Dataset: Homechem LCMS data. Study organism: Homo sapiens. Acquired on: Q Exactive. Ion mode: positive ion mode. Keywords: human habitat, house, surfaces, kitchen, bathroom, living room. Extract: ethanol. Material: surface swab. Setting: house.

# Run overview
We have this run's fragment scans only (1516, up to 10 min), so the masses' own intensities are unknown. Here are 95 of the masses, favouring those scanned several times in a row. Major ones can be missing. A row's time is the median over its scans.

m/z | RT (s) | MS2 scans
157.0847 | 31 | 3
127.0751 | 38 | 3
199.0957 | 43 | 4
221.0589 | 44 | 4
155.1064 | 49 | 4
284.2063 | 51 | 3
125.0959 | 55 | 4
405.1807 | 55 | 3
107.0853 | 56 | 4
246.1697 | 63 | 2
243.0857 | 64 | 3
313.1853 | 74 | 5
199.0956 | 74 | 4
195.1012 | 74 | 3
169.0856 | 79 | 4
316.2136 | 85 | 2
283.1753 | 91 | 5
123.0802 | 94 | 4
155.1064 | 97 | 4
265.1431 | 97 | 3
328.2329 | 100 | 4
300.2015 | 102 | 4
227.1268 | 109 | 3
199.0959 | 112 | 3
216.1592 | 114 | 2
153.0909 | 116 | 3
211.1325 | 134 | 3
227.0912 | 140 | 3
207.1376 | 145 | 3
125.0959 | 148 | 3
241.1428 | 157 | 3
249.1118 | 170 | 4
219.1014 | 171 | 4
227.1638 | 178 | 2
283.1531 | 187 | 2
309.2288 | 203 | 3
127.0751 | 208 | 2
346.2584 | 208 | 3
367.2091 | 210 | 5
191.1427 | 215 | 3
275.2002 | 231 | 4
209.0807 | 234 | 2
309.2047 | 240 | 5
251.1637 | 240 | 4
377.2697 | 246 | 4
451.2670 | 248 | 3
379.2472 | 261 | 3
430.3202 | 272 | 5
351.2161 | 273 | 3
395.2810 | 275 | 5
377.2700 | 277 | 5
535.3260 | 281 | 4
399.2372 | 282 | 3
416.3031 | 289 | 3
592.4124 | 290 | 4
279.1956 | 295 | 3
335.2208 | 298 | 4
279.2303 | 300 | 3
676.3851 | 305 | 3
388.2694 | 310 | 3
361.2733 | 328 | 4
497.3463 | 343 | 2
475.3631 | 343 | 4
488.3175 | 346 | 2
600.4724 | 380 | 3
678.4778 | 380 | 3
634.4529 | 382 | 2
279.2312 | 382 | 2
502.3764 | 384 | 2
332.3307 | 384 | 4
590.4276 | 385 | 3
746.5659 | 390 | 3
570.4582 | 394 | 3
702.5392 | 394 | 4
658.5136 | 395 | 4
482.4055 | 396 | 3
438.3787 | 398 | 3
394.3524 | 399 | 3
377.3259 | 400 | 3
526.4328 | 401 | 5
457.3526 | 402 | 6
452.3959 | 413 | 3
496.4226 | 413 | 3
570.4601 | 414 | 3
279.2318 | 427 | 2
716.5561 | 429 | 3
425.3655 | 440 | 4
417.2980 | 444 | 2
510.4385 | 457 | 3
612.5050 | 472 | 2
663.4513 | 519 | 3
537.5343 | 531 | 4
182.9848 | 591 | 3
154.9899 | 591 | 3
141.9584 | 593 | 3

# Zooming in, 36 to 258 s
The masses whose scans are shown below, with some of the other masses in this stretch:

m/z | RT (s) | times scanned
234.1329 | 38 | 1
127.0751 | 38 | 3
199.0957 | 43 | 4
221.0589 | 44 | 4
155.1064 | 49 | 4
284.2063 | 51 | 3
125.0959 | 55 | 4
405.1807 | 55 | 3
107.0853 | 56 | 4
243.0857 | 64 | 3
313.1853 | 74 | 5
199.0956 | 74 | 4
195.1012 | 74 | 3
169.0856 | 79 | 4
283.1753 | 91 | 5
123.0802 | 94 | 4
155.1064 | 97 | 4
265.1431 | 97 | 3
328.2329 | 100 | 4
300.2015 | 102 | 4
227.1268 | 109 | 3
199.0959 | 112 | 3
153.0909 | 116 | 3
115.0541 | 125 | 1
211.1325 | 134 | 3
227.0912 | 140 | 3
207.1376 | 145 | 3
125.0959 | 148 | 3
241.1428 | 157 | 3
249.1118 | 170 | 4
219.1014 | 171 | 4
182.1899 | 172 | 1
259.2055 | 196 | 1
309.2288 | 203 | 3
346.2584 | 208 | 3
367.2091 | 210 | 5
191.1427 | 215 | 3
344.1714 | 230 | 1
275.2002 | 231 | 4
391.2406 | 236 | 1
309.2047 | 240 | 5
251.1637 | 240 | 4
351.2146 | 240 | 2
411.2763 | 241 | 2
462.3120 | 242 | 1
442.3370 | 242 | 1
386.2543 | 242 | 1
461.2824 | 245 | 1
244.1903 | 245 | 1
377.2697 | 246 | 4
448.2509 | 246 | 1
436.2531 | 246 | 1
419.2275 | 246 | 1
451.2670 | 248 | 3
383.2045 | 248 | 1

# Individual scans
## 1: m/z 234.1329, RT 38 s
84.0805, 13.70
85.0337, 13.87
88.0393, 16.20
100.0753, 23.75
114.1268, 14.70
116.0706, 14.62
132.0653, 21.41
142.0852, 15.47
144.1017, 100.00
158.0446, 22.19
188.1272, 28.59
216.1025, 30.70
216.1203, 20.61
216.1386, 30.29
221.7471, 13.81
The ion is C10H20NO5+.
Annotated peaks:
- 84.0805 C5H10N+ (C5H10O5 lost)
- 88.0393 C3H6NO2+ (C7H14O3 lost)
- 100.0753 C5H10NO+ (C5H10O4 lost)
- 114.1268 C7H16N+ (C3H4O5 lost)
- 116.0706 C5H10NO2+ (C5H10O3 lost)
- 132.0653 C5H10NO3+ (C5H10O2 lost)
- 142.0852 C7H12NO2+ (C3H8O3 lost)
- 144.1017 C7H14NO2+ (C3H6O3 lost)
- 188.1272 C9H18NO3+ (CH2O2 lost)

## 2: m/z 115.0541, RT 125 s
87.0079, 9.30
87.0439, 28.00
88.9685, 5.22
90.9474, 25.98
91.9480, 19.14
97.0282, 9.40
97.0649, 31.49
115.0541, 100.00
Not annotated.

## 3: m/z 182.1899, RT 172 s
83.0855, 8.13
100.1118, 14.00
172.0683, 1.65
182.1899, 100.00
The ion is C12H24N+.
Annotated peaks:
- 83.0855 C6H11+ (C6H13N lost)
- 100.1118 C6H14N+ (C6H10 lost)
- 182.1899 C12H24N+ precursor

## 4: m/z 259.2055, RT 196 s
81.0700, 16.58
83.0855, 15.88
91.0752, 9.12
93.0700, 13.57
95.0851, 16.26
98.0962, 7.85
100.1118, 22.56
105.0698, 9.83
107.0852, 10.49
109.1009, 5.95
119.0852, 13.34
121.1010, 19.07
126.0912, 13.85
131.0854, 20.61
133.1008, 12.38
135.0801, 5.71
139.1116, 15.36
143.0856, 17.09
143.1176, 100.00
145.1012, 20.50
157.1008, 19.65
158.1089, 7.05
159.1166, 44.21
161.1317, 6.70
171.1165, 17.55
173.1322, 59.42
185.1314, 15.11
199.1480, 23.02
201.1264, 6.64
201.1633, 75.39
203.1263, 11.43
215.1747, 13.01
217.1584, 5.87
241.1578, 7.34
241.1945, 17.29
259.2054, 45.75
The ion is C18H27O+.
Annotated peaks:
- 81.0700 C6H9+ (C12H18O lost)
- 83.0855 C6H11+ (C12H16O lost)
- 93.0700 C7H9+ (C11H18O lost)
- 95.0851 C7H11+ (C11H16O lost)
- 105.0698 C8H9+ (C10H18O lost)
- 107.0852 C8H11+ (C10H16O lost)
- 109.1009 C8H13+ (C10H14O lost)
- 119.0852 C9H11+ (C9H16O lost)
- 121.1010 C9H13+ (C9H14O lost)
- 131.0854 C10H11+ (C8H16O lost)
- 133.1008 C10H13+ (C8H14O lost)
- 135.0801 C9H11O+ (C9H16 lost)
- 139.1116 C9H15O+ (C9H12 lost)
- 143.0856 C11H11+ (C7H16O lost)
- 145.1012 C11H13+ (C7H14O lost)
- 157.1008 C12H13+ (C6H14O lost)
- 159.1166 C12H15+ (C6H12O lost)
- 161.1317 C12H17+ (C6H10O lost)
- 171.1165 C13H15+ (C5H12O lost)
- 173.1322 C13H17+ (C5H10O lost)
- 185.1314 C14H17+ (C4H10O lost)
- 199.1480 C15H19+ (C3H8O lost)
- 201.1264 C14H17O+ (C4H10 lost)
- 201.1633 C15H21+ (C3H6O lost)
- 217.1584 C15H21O+ (C3H6 lost)
- 241.1945 C18H25+ (H2O lost)
- 259.2054 C18H27O+ precursor

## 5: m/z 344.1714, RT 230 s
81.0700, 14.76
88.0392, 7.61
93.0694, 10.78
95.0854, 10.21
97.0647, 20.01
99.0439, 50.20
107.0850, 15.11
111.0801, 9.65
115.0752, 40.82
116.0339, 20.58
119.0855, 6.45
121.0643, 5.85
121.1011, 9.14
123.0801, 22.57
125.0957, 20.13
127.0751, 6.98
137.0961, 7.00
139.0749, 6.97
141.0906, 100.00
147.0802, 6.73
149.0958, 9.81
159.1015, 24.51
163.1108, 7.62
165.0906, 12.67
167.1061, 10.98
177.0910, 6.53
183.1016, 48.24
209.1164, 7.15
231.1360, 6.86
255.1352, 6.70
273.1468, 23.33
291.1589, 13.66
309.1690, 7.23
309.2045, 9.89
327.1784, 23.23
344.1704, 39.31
Fragments with one fitting formula: 159.1015 C8H15O3+, 149.0958 C10H13O+, 141.0906 C8H13O2+, 137.0961 C9H13O+, 127.0751 C7H11O2+, 125.0957 C8H13O+, 123.0801 C8H11O+, 121.1011 C9H13+, 121.0643 C8H9O+, 119.0855 C9H11+, 116.0339 C4H6NO3+, 115.0752 C6H11O2+, 111.0801 C7H11O+, 107.0850 C8H11+, 99.0439 C5H7O2+, 97.0647 C6H9O+, 95.0854 C7H11+, 93.0694 C7H9+, 88.0392 C3H6NO2+, 81.0700 C6H9+.

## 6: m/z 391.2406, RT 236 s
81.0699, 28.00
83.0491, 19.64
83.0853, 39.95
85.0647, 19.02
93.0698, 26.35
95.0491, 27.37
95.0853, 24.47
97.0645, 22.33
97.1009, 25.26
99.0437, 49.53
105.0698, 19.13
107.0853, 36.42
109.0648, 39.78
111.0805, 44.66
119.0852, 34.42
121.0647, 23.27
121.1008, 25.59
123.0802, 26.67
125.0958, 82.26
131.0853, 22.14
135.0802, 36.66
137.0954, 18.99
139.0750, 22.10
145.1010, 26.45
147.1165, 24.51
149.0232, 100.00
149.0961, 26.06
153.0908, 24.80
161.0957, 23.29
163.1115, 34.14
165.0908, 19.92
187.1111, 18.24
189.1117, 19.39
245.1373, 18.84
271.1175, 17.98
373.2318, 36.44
Fragments with one fitting formula: 163.1115 C11H15O+, 149.0961 C10H13O+, 147.1165 C11H15+, 145.1010 C11H13+, 135.0802 C9H11O+, 131.0853 C10H11+, 125.0958 C8H13O+, 123.0802 C8H11O+, 121.1008 C9H13+, 121.0647 C8H9O+, 119.0852 C9H11+, 111.0805 C7H11O+, 109.0648 C7H9O+, 107.0853 C8H11+, 105.0698 C8H9+, 99.0437 C5H7O2+, 97.1009 C7H13+, 97.0645 C6H9O+, 95.0853 C7H11+, 95.0491 C6H7O+, 93.0698 C7H9+, 85.0647 C5H9O+, 83.0853 C6H11+, 83.0491 C5H7O+, 81.0699 C6H9+.

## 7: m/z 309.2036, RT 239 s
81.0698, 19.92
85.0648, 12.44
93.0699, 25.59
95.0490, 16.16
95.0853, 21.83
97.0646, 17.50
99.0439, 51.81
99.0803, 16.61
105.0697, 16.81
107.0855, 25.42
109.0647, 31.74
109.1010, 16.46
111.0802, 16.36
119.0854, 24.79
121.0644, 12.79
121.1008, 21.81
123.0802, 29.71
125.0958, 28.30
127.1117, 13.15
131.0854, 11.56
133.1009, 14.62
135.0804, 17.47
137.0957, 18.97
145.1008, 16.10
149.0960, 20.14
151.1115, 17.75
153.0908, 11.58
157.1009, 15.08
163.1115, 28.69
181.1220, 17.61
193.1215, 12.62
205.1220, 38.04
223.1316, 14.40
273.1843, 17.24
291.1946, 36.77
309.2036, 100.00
Fragments with one fitting formula: 127.1117 C8H15O+, 125.0958 C8H13O+, 111.0802 C7H11O+, 109.1010 C8H13+, 109.0647 C7H9O+, 107.0855 C8H11+, 105.0697 C8H9+, 99.0803 C6H11O+, 99.0439 C5H7O2+, 97.0646 C6H9O+, 95.0853 C7H11+, 95.0490 C6H7O+, 93.0699 C7H9+, 85.0648 C5H9O+, 81.0698 C6H9+.

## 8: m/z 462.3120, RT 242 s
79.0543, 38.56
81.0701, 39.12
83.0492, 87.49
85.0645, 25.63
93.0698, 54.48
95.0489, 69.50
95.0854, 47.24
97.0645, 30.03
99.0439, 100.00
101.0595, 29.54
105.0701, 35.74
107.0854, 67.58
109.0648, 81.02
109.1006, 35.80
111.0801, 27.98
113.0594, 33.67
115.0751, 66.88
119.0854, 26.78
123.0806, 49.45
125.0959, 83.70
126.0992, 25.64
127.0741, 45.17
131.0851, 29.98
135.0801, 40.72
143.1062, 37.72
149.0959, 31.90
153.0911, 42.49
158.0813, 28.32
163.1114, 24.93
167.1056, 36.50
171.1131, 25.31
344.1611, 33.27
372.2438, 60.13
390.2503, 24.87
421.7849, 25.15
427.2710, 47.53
Fragments with one fitting formula: 163.1114 C11H15O+, 158.0813 C7H12NO3+, 153.0911 C9H13O2+, 149.0959 C10H13O+, 143.1062 C8H15O2+, 135.0801 C9H11O+, 131.0851 C10H11+, 125.0959 C8H13O+, 123.0806 C8H11O+, 119.0854 C9H11+, 115.0751 C6H11O2+, 113.0594 C6H9O2+, 111.0801 C7H11O+, 109.1006 C8H13+, 109.0648 C7H9O+, 107.0854 C8H11+, 105.0701 C8H9+, 101.0595 C5H9O2+, 99.0439 C5H7O2+, 97.0645 C6H9O+, 95.0854 C7H11+, 95.0489 C6H7O+, 93.0698 C7H9+, 85.0645 C5H9O+, 83.0492 C5H7O+, 81.0701 C6H9+, 79.0543 C6H7+.

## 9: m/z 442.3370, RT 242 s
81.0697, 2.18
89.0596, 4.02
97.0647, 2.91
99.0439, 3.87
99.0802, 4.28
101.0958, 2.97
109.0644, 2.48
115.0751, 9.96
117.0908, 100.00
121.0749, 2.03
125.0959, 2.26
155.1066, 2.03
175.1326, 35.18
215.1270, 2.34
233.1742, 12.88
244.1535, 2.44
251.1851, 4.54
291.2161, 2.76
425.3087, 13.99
[M+NH4]+ of C21H44O8; probably PPG (7), CC(O)COC(C)COC(C)COC(C)COC(C)COC(C)COC(C)CO or a near isomer.
Annotated peaks:
- 89.0596 C4H9O2+
- 99.0802 C6H11O+
- 115.0751 C6H11O2+
- 117.0908 C6H13O2+
- 175.1326 C9H19O3+
- 233.1742 C12H25O4+
- 251.1851 C12H27O5+ (C9H21NO3 lost)
- 425.3087 C21H45O8+ (NH3 lost)
Ranked candidates for C21H44O8 [M+NH4]+:
- 43% PPG (7), CC(O)COC(C)COC(C)COC(C)COC(C)COC(C)COC(C)CO
- 10% OCCCOCCCOCCCOCCCOCCCOCCCOCCCO
- 7% CC(O)COCC(C)OCC(C)OCC(C)OCC(C)OCC(C)OCC(C)O
- 40% not listed

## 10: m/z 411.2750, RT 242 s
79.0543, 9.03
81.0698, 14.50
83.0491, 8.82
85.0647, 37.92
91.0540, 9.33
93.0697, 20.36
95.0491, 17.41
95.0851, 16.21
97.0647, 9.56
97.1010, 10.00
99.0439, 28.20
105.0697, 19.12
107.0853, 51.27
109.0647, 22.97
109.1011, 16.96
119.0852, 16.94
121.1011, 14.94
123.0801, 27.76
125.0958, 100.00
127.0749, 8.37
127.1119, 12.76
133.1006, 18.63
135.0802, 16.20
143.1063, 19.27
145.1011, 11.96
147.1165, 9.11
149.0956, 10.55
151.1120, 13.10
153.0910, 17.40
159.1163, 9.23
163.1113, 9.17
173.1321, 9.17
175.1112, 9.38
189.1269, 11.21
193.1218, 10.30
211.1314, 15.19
Tentative composition C23H39O6+. This ion alone may not settle the call.
Annotated peaks:
- 79.0543 C6H7+
- 81.0698 C6H9+
- 83.0491 C5H7O+
- 85.0647 C5H9O+
- 91.0540 C7H7+
- 93.0697 C7H9+
- 95.0491 C6H7O+
- 95.0851 C7H11+
- 97.0647 C6H9O+
- 97.1010 C7H13+
- 99.0439 C5H7O2+
- 105.0697 C8H9+
- 107.0853 C8H11+
- 109.0647 C7H9O+
- 109.1011 C8H13+
- 119.0852 C9H11+
- 121.1011 C9H13+
- 123.0801 C8H11O+
- 125.0958 C8H13O+
- 127.0749 C7H11O2+
- 127.1119 C8H15O+
- 133.1006 C10H13+
- 135.0802 C9H11O+
- 143.1063 C8H15O2+
- 145.1011 C11H13+
- 147.1165 C11H15+
- 149.0956 C10H13O+
- 151.1120 C10H15O+
- 153.0910 C9H13O2+
- 159.1163 C12H15+
- 163.1113 C11H15O+
- 173.1321 C13H17+
- 175.1112 C12H15O+
- 189.1269 C13H17O+
- 193.1218 C12H17O2+

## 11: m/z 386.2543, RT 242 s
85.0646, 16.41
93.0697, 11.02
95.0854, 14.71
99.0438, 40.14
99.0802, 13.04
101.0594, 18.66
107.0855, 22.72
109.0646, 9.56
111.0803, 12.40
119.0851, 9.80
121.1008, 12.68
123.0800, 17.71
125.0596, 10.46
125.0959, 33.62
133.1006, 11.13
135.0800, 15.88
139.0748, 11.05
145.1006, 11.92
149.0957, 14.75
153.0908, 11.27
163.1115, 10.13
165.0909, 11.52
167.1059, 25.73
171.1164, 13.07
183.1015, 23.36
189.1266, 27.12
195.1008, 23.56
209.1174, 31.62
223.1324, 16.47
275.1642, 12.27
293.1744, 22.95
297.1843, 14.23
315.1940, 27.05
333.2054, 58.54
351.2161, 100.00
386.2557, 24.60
Tentative composition C20H36NO6+.
Annotated peaks:
- 85.0646 C5H9O+
- 93.0697 C7H9+
- 95.0854 C7H11+
- 99.0438 C5H7O2+
- 99.0802 C6H11O+
- 101.0594 C5H9O2+
- 107.0855 C8H11+
- 109.0646 C7H9O+
- 111.0803 C7H11O+
- 119.0851 C9H11+
- 121.1008 C9H13+
- 123.0800 C8H11O+
- 125.0596 C7H9O2+
- 125.0959 C8H13O+
- 133.1006 C10H13+
- 135.0800 C9H11O+
- 139.0748 C8H11O2+
- 145.1006 C11H13+
- 149.0957 C10H13O+
- 153.0908 C9H13O2+
- 163.1115 C11H15O+
- 165.0909 C10H13O2+
- 167.1059 C10H15O2+
- 171.1164 C13H15+
- 183.1015 C10H15O3+
- 189.1266 C13H17O+
- 195.1008 C11H15O3+ (C9H21NO3 lost)
- 209.1174 C12H17O3+ (C8H19NO3 lost)
- 223.1324 C13H19O3+ (C7H17NO3 lost)
- 275.1642 C17H23O3+
- 293.1744 C17H25O4+
- 297.1843 C20H25O2+
- 315.1940 C20H27O3+
- 333.2054 C20H29O4+ (2 H2O + NH3 lost)
- 351.2161 C20H31O5+ (H2O + NH3 lost)
- 386.2557 C20H36NO6+ precursor

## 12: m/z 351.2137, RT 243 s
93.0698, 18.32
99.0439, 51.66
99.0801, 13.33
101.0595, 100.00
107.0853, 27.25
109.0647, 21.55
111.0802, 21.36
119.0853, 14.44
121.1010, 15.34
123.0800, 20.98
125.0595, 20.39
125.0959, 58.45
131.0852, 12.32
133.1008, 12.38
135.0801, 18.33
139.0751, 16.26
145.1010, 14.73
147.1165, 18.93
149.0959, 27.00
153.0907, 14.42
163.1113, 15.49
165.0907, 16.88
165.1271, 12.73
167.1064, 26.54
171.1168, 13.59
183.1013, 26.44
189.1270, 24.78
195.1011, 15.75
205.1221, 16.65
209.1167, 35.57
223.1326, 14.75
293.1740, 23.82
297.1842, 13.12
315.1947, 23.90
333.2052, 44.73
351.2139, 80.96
Tentative composition C18H32NaO5+. The call may need more than this one scan.
Annotated peaks:
- 93.0698 C7H9+
- 99.0439 C5H7O2+
- 99.0801 C6H11O+
- 101.0595 C5H9O2+
- 107.0853 C8H11+
- 109.0647 C7H9O+
- 111.0802 C7H11O+
- 119.0853 C9H11+
- 121.1010 C9H13+
- 123.0800 C8H11O+
- 125.0595 C7H9O2+
- 125.0959 C8H13O+
- 131.0852 C10H11+
- 133.1008 C10H13+
- 135.0801 C9H11O+
- 139.0751 C8H11O2+
- 145.1010 C11H13+
- 147.1165 C11H15+
- 149.0959 C10H13O+
- 153.0907 C9H13O2+ (C9H19NaO3 lost)
- 163.1113 C11H15O+
- 165.0907 C10H13O2+
- 165.1271 C11H17O+ (C7H15NaO4 lost)
- 167.1064 C10H15O2+ (C8H17NaO3 lost)
- 171.1168 C13H15+
- 183.1013 C10H15O3+ (C8H17NaO2 lost)
- 189.1270 C13H17O+
- 195.1011 C11H15O3+
- 209.1167 C12H17O3+
- 223.1326 C13H19O3+
- 351.2139 C18H32NaO5+ precursor

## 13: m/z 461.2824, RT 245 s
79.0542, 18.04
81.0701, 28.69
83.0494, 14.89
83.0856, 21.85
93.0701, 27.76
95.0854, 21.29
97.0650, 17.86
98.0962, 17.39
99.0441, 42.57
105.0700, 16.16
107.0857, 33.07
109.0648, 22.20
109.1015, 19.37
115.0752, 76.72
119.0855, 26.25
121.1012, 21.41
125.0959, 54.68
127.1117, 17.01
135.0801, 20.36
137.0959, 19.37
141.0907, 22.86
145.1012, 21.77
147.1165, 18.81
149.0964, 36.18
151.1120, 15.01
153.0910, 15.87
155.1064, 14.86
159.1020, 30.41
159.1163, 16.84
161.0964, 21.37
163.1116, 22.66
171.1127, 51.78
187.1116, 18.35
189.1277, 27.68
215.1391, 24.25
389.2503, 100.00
Fragments with one fitting formula: 171.1127 C8H15N2O2+, 163.1116 C11H15O+, 159.1163 C12H15+, 155.1064 C9H15O2+, 153.0910 C9H13O2+, 151.1120 C10H15O+, 149.0964 C10H13O+, 147.1165 C11H15+, 145.1012 C11H13+, 141.0907 C8H13O2+, 137.0959 C9H13O+, 135.0801 C9H11O+, 127.1117 C8H15O+, 125.0959 C8H13O+, 121.1012 C9H13+, 119.0855 C9H11+, 115.0752 C6H11O2+, 109.1015 C8H13+, 109.0648 C7H9O+, 107.0857 C8H11+, 105.0700 C8H9+, 99.0441 C5H7O2+, 98.0962 C6H12N+, 97.0650 C6H9O+, 95.0854 C7H11+, 93.0701 C7H9+, 83.0856 C6H11+, 83.0494 C5H7O+, 81.0701 C6H9+, 79.0542 C6H7+. Tentative formulas, best first: C26H41N2O3S+ 0.48.

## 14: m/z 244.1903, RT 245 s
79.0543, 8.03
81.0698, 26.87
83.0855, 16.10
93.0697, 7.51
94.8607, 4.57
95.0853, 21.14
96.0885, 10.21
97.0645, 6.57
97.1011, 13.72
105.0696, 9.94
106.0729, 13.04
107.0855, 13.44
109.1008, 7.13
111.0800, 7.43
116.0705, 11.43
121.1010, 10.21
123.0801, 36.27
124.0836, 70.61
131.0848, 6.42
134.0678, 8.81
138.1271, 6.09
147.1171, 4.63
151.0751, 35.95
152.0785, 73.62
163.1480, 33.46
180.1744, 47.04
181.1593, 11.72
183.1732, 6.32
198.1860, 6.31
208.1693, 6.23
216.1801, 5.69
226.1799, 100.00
Ion C13H26NO3+, likely [M+H]+ of C13H25NO3; structure open.
Annotated peaks:
- 79.0543 C6H7+
- 81.0698 C6H9+ (C7H17NO3 lost)
- 83.0855 C6H11+ (C7H15NO3 lost)
- 93.0697 C7H9+
- 95.0853 C7H11+ (C6H15NO3 lost)
- 97.0645 C6H9O+ (C7H17NO2 lost)
- 97.1011 C7H13+ (C6H13NO3 lost)
- 105.0696 C8H9+
- 107.0855 C8H11+
- 109.1008 C8H13+ (C5H13NO3 lost)
- 111.0800 C7H11O+ (C6H15NO2 lost)
- 116.0705 C5H10NO2+ (C8H16O lost)
- 121.1010 C9H13+
- 123.0801 C8H11O+
- 131.0848 C10H11+
- 138.1271 C9H16N+ (C4H10O3 lost)
- 147.1171 C11H15+
- 163.1480 C12H19+
- 180.1744 C12H22N+ (CH2O2 + H2O lost)
- 181.1593 C12H21O+ (CH5NO2 lost)
- 183.1732 C12H23O+ (CH3NO2 lost)
- 208.1693 C13H22NO+ (2 H2O lost)
- 226.1799 C13H24NO2+ (H2O lost)

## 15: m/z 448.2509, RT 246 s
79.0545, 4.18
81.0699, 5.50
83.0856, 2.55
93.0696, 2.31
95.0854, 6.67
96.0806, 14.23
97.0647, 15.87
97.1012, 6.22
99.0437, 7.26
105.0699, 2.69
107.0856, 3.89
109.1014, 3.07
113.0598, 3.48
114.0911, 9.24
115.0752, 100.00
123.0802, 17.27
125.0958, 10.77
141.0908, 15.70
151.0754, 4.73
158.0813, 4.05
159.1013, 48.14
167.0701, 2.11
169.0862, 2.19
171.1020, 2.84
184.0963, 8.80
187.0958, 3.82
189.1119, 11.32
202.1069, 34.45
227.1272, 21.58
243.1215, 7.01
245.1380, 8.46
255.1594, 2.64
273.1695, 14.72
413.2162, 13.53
Fragments with one fitting formula: 159.1013 C8H15O3+, 141.0908 C8H13O2+, 125.0958 C8H13O+, 123.0802 C8H11O+, 115.0752 C6H11O2+, 114.0911 C6H12NO+, 99.0437 C5H7O2+, 97.1012 C7H13+, 97.0647 C6H9O+, 96.0806 C6H10N+, 95.0854 C7H11+, 81.0699 C6H9+.

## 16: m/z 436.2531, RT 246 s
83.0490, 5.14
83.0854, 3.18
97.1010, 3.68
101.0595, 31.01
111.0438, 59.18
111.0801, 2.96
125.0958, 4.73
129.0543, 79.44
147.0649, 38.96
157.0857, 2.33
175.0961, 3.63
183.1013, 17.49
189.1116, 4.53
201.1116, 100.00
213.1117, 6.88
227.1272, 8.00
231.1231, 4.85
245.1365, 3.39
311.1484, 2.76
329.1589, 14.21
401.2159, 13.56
Likely (AA-BD)2 linear, O=C(O)CCCCC(=O)OCCCCOC(=O)CCCCC(=O)OCCCCO (C20H34O9, [M+NH4]+).
Annotated peaks:
- 83.0490 C5H7O+
- 101.0595 C5H9O2+
- 111.0438 C6H7O2+
- 125.0958 C8H13O+
- 129.0543 C6H9O3+
- 147.0649 C6H11O4+
- 183.1013 C10H15O3+
- 189.1116 C9H17O4+
- 201.1116 C10H17O4+
- 213.1117 C11H17O4+
- 227.1272 C12H19O4+
- 231.1231 C11H19O5+
- 401.2159 C20H33O8+ (H2O + NH3 lost)
Ranked candidates for C20H34O9 [M+NH4]+:
- 82% (AA-BD)2 linear, O=C(O)CCCCC(=O)OCCCCOC(=O)CCCCC(=O)OCCCCO
- 18% not listed

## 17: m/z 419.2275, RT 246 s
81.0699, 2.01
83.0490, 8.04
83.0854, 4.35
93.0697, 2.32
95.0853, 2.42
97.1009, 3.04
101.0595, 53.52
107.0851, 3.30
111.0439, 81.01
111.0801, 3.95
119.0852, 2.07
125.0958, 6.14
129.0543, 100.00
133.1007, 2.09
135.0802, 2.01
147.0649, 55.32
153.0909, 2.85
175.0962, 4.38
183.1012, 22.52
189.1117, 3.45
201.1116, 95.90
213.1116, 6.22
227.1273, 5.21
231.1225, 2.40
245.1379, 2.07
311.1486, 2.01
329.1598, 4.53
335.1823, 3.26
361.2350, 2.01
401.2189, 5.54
Appears at about the same time as scan 16, and together they fit one molecule, C20H34O9, as [M+NH4]+ there and [M+H]+ here. Tentatively (AA-BD)2 linear, O=C(O)CCCCC(=O)OCCCCOC(=O)CCCCC(=O)OCCCCO (C20H34O9, [M+H]+). Likely class: Hydroxy acids and derivatives.
Annotated peaks:
- 83.0490 C5H7O+
- 83.0854 C6H11+
- 101.0595 C5H9O2+
- 111.0439 C6H7O2+
- 125.0958 C8H13O+
- 129.0543 C6H9O3+
- 147.0649 C6H11O4+
- 175.0962 C8H15O4+
- 183.1012 C10H15O3+
- 201.1116 C10H17O4+
- 213.1116 C11H17O4+
- 227.1273 C12H19O4+ (C8H16O5 lost)
- 329.1598 C16H25O7+ (C4H10O2 lost)
Ranked candidates for C20H34O9 [M+H]+:
- 60% (AA-BD)2 linear, O=C(O)CCCCC(=O)OCCCCOC(=O)CCCCC(=O)OCCCCO
- 40% not listed

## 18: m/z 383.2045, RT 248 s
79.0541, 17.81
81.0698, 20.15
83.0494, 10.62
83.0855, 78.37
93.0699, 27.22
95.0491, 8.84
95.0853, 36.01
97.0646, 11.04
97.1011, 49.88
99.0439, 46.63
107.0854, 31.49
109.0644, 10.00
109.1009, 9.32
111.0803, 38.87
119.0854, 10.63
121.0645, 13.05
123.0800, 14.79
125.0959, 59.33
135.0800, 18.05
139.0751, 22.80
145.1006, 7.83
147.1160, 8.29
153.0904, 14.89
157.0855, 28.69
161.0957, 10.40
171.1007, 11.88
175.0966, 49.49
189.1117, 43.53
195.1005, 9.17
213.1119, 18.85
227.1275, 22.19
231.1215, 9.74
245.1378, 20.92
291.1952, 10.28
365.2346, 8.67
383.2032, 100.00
Tentative formulas, best first: C20H31O7+ 0.82. If C20H31O7+: assigned ions: 291.1952 C18H27O3+, 245.1378 C12H21O5+, 231.1215 C11H19O5+, 227.1275 C12H19O4+, 213.1119 C11H17O4+, 195.1005 C11H15O3+, 189.1117 C9H17O4+, 175.0966 C8H15O4+, 171.1007 C9H15O3+, 161.0957 C11H13O+, 157.0855 C8H13O3+, 153.0904 C9H13O2+, 147.1160 C11H15+, 145.1006 C11H13+, 139.0751 C8H11O2+, 135.0800 C9H11O+, 125.0959 C8H13O+, 123.0800 C8H11O+, 121.0645 C8H9O+, 119.0854 C9H11+, 111.0803 C7H11O+, 109.1009 C8H13+, 109.0644 C7H9O+, 107.0854 C8H11+, 99.0439 C5H7O2+, 97.1011 C7H13+, 97.0646 C6H9O+, 95.0853 C7H11+, 95.0491 C6H7O+, 93.0699 C7H9+, 83.0855 C6H11+, 83.0494 C5H7O+, 81.0698 C6H9+, 79.0541 C6H7+.

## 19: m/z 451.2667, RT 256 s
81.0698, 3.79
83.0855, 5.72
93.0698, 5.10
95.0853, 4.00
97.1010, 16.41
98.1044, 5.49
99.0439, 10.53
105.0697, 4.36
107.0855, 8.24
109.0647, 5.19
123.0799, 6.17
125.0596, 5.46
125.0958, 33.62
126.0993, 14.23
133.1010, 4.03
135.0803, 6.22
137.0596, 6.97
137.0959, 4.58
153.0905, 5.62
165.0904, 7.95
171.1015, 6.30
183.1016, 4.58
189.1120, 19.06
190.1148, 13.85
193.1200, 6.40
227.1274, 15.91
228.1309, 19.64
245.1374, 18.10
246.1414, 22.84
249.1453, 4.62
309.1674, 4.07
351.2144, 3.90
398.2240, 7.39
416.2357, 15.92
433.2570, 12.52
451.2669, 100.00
Neutral losses: H2O to 433.2570. Fragments with one fitting formula: 171.1015 C9H15O3+, 137.0959 C9H13O+, 135.0803 C9H11O+, 133.1010 C10H13+, 125.0958 C8H13O+, 125.0596 C7H9O2+, 109.0647 C7H9O+, 107.0855 C8H11+, 105.0697 C8H9+, 99.0439 C5H7O2+, 97.1010 C7H13+, 95.0853 C7H11+, 93.0698 C7H9+, 83.0855 C6H11+, 81.0698 C6H9+.

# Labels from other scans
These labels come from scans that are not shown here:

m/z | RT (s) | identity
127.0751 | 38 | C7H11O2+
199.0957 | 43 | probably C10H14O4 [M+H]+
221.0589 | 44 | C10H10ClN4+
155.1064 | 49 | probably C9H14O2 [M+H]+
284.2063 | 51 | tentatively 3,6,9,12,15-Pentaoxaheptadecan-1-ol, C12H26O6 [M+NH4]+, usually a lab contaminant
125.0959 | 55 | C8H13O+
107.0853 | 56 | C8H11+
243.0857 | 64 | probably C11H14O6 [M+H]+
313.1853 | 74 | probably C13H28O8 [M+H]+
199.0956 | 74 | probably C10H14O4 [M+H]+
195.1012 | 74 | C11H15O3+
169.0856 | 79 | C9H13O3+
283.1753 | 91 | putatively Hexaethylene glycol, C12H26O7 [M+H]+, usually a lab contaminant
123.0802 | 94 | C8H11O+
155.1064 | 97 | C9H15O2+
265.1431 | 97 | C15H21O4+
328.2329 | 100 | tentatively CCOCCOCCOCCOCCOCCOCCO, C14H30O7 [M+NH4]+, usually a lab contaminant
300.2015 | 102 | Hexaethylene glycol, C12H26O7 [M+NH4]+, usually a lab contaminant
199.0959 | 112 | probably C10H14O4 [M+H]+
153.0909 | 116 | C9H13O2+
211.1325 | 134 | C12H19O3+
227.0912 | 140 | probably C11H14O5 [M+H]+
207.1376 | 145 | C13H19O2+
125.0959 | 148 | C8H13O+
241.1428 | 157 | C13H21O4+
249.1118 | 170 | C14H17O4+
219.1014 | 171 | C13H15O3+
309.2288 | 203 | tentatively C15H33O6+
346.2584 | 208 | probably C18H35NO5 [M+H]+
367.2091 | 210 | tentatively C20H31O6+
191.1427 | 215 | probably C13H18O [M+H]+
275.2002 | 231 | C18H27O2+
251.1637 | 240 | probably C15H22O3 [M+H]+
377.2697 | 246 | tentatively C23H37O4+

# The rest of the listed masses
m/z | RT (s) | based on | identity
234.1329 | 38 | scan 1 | C10H20NO5+
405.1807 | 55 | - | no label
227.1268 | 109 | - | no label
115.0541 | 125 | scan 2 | no label
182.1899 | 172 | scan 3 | C12H24N+
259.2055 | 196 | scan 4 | C18H27O+
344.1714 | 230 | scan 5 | no label
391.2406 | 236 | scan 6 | no label
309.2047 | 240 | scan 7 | no label
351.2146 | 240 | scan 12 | tentatively C18H32NaO5+
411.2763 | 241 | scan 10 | tentatively C23H39O6+
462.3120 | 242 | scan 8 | no label
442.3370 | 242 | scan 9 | likely PPG (7) or an isomer, C21H44O8 [M+NH4]+, usually a lab contaminant
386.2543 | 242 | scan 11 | tentatively C20H36NO6+
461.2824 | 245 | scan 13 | no label
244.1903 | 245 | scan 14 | probably C13H25NO3 [M+H]+
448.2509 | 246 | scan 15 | no label
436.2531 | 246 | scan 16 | likely (AA-BD)2 linear, C20H34O9 [M+NH4]+, usually a lab contaminant
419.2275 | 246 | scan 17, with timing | probably [M+H]+ of the molecule that gives 436.2531 (likely (AA-BD)2 linear), usually a lab contaminant
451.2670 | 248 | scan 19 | no label
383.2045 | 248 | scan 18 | no label

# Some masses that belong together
- At 246 s, 2 masses probably come from one molecule, likely (AA-BD)2 linear (C20H34O9), usually a lab contaminant: 436.2531 [M+NH4]+ and 419.2275 [M+H]+.